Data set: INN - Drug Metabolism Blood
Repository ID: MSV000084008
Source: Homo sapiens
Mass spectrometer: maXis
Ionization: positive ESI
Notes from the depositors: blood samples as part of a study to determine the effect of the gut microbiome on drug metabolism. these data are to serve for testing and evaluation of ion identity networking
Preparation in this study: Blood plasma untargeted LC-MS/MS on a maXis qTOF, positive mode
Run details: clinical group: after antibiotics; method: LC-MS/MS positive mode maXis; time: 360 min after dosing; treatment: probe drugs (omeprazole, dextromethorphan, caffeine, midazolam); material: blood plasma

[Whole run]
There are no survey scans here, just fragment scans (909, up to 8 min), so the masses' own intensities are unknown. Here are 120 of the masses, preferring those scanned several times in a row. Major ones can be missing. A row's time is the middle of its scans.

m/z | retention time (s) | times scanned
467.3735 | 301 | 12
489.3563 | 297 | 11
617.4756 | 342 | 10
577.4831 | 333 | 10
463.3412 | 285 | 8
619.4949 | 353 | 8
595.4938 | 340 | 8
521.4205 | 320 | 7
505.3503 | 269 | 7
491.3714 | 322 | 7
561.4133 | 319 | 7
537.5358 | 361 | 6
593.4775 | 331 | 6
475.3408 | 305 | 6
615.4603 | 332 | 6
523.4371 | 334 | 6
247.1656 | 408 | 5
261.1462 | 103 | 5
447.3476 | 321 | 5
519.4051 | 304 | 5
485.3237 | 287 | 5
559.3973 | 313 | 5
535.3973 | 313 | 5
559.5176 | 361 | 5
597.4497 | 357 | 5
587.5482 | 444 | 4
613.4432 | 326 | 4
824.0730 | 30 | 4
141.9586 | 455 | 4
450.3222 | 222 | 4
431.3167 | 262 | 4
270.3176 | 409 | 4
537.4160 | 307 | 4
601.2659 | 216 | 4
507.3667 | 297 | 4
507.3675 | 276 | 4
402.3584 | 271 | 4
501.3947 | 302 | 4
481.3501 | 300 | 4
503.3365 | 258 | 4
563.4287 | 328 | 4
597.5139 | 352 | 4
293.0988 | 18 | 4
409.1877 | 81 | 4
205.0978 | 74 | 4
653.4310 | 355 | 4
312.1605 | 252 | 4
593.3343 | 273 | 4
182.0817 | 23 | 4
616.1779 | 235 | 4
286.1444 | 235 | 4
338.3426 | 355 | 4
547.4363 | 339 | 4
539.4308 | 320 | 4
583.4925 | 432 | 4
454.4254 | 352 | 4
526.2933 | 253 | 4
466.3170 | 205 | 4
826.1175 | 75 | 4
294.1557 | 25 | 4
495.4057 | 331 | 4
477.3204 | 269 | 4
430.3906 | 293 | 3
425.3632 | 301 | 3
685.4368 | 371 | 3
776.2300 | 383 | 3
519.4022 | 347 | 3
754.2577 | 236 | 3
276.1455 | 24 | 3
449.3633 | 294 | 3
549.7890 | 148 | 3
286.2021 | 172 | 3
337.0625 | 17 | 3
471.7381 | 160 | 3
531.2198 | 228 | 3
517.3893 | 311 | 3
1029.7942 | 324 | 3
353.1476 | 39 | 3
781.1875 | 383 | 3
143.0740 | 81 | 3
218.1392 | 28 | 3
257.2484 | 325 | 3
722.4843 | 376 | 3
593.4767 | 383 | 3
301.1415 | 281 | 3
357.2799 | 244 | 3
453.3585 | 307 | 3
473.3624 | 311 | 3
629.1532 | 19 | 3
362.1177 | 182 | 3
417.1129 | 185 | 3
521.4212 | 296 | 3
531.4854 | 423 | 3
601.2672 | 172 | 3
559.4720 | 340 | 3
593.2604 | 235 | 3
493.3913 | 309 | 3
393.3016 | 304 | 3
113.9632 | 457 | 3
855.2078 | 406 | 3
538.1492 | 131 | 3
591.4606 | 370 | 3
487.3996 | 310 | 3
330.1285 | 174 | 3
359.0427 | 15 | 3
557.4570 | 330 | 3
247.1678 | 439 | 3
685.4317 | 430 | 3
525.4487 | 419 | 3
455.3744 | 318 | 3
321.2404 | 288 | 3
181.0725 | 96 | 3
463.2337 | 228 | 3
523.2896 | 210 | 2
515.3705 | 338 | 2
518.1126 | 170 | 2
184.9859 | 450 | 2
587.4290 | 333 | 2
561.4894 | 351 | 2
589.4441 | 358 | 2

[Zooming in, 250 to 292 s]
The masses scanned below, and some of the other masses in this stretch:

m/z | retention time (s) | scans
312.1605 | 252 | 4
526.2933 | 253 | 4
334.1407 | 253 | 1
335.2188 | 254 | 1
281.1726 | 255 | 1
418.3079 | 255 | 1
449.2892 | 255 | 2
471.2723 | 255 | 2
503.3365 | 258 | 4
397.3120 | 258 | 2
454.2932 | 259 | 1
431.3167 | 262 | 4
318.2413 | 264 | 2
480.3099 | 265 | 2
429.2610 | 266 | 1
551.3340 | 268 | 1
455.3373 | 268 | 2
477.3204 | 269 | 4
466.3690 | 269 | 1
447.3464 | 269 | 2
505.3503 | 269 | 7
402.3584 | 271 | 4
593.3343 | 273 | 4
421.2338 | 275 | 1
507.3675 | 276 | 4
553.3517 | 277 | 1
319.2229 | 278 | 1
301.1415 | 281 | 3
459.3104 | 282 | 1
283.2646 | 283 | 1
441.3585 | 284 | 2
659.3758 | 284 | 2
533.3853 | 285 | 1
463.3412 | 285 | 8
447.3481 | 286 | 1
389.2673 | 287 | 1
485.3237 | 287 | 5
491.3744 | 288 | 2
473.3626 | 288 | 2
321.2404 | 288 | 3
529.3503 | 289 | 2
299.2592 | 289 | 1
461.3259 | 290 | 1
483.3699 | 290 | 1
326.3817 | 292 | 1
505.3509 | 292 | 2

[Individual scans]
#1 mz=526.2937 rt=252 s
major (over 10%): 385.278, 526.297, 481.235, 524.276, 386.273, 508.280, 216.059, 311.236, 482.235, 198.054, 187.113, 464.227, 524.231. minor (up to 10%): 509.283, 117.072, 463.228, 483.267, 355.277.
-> Mass differences fit H2O to 508.280, C2H7N to 481.235. Formula: undetermined. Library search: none.

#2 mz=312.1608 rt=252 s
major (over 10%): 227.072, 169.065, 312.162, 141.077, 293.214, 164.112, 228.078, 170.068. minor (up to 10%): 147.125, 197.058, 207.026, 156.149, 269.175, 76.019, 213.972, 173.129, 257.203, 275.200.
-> Composition C19H22NO3+; not identified further.

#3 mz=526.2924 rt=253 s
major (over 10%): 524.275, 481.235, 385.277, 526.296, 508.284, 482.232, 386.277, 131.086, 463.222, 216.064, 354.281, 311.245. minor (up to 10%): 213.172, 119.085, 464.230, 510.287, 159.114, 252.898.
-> Composition C27H45NO7P+; not identified further. Estimated probability 1.00.
Peak formulas, by exact mass: m/z 119.085 C9H11+ | m/z 131.086 C10H11+ | m/z 216.064 C5H15NO6P+ | m/z 354.281 C24H36NO+ | m/z 463.222 C25H36O6P+ | m/z 481.235 C25H38O7P+ loss of C2H7N | m/z 482.232 C24H37NO7P+ loss of C3H8 | m/z 508.284 C27H43NO6P+ loss of H2O | m/z 526.296 C27H45NO7P+ (precursor)

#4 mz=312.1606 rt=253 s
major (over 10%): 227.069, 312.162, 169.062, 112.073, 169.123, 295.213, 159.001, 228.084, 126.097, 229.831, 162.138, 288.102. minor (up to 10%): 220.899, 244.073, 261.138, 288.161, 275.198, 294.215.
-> Formula: undetermined. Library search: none.

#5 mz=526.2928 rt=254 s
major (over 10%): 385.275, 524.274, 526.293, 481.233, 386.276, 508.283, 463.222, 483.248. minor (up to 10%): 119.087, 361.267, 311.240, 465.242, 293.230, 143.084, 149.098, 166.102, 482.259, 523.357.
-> Tentatively the lipid LPE 22:6 (C27H44NO7P, [M+H]+). A better scan would help confirm this. Estimated probability 0.69.
Peak formulas, by exact mass: m/z 385.275 C25H37O3+ | m/z 463.222 C25H36O6P+ | m/z 465.242 C25H38O6P+ loss of C2H7NO | m/z 481.233 C25H38O7P+ loss of C2H7N | m/z 508.283 C27H43NO6P+ loss of H2O | m/z 526.293 C27H45NO7P+ (precursor)

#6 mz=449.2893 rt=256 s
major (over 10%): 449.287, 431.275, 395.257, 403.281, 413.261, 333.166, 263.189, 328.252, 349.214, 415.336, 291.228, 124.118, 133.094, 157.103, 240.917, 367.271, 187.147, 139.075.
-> Mass differences fit 3 H2O to 395.257. Formula: undetermined. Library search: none.

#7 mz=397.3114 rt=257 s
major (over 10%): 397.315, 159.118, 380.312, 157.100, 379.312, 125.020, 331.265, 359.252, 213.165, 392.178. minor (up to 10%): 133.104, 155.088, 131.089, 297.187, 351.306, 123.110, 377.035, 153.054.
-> Mass differences fit CH2O2 to 351.306. Formula: undetermined. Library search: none.

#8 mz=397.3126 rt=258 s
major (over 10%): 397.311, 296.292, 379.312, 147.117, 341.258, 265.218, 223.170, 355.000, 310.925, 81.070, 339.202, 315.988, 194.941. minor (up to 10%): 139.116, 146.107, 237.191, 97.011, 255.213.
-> Tentative composition C27H41O2+. A better scan would help confirm this.

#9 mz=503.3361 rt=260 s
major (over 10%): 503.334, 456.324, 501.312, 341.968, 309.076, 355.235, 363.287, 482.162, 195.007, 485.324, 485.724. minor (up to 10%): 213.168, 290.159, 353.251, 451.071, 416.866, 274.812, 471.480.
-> Tentative composition C28H48NaO6+.

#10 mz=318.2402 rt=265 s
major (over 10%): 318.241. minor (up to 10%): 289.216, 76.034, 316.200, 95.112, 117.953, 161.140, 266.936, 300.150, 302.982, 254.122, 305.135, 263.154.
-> Tentative composition C18H33NNaO2+. This ion alone may not settle the call.

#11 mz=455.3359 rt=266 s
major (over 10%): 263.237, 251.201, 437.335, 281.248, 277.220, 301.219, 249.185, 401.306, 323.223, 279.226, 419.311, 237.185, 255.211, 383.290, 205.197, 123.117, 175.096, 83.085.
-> Fragments with one fitting formula: 123.117 C9H15+, 83.085 C6H11+. Formula: undetermined. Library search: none.

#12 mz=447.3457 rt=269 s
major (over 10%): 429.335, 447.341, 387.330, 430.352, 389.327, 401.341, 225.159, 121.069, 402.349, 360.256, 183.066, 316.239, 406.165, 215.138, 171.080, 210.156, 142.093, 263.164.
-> Mass differences fit H2O to 429.335. Formula: undetermined. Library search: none.

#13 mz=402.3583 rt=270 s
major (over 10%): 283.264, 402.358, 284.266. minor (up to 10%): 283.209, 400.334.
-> Tentatively 2-hexadecanoyloxyethyl-bis(2-hydroxyethyl)-methylazanium, CCCCCCCCCCCCCCCC(=O)OCC[N+](C)(CCO)CCO or a related isomer (C23H48NO4, [M]+). A better scan would help confirm this. Estimated probability 0.64.
Peak formulas, by exact mass: m/z 283.264 C18H35O2+ | m/z 402.358 C23H48NO4+ (precursor)

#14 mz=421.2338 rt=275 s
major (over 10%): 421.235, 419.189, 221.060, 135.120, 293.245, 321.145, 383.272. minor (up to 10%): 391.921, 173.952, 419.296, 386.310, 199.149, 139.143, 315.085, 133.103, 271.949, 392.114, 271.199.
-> Tentative composition C18H39NaO7P+.

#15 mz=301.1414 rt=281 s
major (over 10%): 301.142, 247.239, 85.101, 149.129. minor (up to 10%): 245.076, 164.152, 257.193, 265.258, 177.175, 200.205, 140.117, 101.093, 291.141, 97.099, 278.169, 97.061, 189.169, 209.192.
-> Tentative composition C16H22NaO4+.

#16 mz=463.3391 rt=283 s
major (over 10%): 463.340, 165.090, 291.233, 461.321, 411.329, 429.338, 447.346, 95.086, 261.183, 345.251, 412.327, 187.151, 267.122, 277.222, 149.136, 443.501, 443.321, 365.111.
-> Tentative composition C26H48NaO5+. This ion alone may not settle the call.

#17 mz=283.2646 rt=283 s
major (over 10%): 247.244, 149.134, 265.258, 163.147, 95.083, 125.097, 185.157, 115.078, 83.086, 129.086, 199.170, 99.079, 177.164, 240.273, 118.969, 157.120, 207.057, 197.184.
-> Composition C18H35O2+; not identified further. Some main peaks are unassigned, so the spectrum may be mixed.

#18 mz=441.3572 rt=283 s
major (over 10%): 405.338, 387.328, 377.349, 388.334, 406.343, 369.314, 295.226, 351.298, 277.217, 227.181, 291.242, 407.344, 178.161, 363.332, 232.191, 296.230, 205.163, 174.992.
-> Tentative composition C26H49O5+. Estimated probability 0.88.
Peak formulas, by exact mass: m/z 295.226 C18H31O3+ | m/z 369.314 C26H41O+ | m/z 387.328 C26H43O2+ loss of 3 H2O | m/z 388.334 C26H44O2+• | m/z 405.338 C26H45O3+ loss of 2 H2O

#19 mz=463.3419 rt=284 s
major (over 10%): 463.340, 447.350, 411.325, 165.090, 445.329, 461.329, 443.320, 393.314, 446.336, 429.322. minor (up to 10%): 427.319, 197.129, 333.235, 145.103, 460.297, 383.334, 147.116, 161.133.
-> Tentative composition C28H47O5+.

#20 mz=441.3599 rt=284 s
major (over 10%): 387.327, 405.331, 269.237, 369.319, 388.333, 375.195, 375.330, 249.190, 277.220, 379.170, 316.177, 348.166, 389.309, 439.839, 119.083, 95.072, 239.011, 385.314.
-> Composition C26H49O5+; not identified further. A better scan would help confirm this. Some main peaks are unassigned, so the spectrum may be mixed.

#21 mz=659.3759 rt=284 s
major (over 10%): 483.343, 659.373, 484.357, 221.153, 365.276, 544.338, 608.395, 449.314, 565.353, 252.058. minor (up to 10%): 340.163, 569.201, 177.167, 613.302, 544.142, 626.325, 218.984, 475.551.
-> Tentative composition C35H56NaO10+. A better scan would help confirm this. Estimated probability 0.79.
Peak formulas, by exact mass: m/z 221.153 C14H21O2+ | m/z 483.343 C29H48NaO4+ | m/z 484.357 C31H48O4+• | m/z 565.353 C35H49O6+ | m/z 608.395 C34H56O9+• | m/z 659.373 C35H56NaO10+ (precursor)

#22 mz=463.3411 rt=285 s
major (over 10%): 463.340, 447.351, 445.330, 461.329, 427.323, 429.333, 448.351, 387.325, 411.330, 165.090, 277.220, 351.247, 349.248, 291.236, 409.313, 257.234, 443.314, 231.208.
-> Composition C28H47O5+; not identified further. A better scan would help confirm this.

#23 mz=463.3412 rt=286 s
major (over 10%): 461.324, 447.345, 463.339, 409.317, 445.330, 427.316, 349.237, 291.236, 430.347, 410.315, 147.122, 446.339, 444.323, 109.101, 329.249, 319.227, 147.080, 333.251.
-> Composition C28H47O5+; not identified further. A better scan would help confirm this.

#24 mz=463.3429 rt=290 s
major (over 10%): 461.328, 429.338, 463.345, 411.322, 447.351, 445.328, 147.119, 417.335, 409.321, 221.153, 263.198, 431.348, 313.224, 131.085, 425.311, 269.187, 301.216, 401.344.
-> Composition C28H47O5+; not identified further.

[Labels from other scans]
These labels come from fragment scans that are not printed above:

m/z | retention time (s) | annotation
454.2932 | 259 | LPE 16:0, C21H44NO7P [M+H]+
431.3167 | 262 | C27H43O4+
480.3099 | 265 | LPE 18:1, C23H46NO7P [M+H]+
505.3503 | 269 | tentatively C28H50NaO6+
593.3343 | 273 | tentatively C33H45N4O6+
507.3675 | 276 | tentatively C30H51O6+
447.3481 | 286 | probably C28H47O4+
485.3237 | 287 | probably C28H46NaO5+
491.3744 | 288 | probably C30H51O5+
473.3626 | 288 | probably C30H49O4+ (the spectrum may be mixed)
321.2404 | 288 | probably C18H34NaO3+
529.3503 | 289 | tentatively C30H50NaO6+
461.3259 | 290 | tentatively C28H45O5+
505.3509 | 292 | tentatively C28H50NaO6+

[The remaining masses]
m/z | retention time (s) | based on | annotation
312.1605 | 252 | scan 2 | probably C19H22NO3+
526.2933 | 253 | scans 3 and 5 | tentatively LPE 22:6, C27H44NO7P [M+H]+
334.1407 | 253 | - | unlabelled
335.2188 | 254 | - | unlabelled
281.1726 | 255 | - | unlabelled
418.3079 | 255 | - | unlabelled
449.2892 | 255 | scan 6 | unlabelled
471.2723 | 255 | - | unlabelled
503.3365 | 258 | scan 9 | tentatively C28H48NaO6+
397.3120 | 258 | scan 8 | tentatively C27H41O2+
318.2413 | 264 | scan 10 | tentatively C18H33NNaO2+
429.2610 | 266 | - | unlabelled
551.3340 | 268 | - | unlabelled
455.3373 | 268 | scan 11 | unlabelled
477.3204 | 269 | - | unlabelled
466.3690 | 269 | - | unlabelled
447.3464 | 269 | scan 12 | unlabelled
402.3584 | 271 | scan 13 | tentatively 2-hexadecanoyloxyethyl-bis(2-hydroxyethyl)-methylazanium or an isomer, C23H48NO4 [M]+, usually a lab contaminant
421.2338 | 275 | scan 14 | tentatively C18H39NaO7P+
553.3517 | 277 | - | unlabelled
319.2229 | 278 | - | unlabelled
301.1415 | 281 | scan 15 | tentatively C16H22NaO4+
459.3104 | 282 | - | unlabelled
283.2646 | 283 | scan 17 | probably C18H35O2+ (the spectrum may be mixed)
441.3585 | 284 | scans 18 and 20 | tentatively C26H49O5+
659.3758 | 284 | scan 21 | tentatively C35H56NaO10+
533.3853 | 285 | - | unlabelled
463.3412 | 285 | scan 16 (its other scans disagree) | tentatively C26H48NaO5+
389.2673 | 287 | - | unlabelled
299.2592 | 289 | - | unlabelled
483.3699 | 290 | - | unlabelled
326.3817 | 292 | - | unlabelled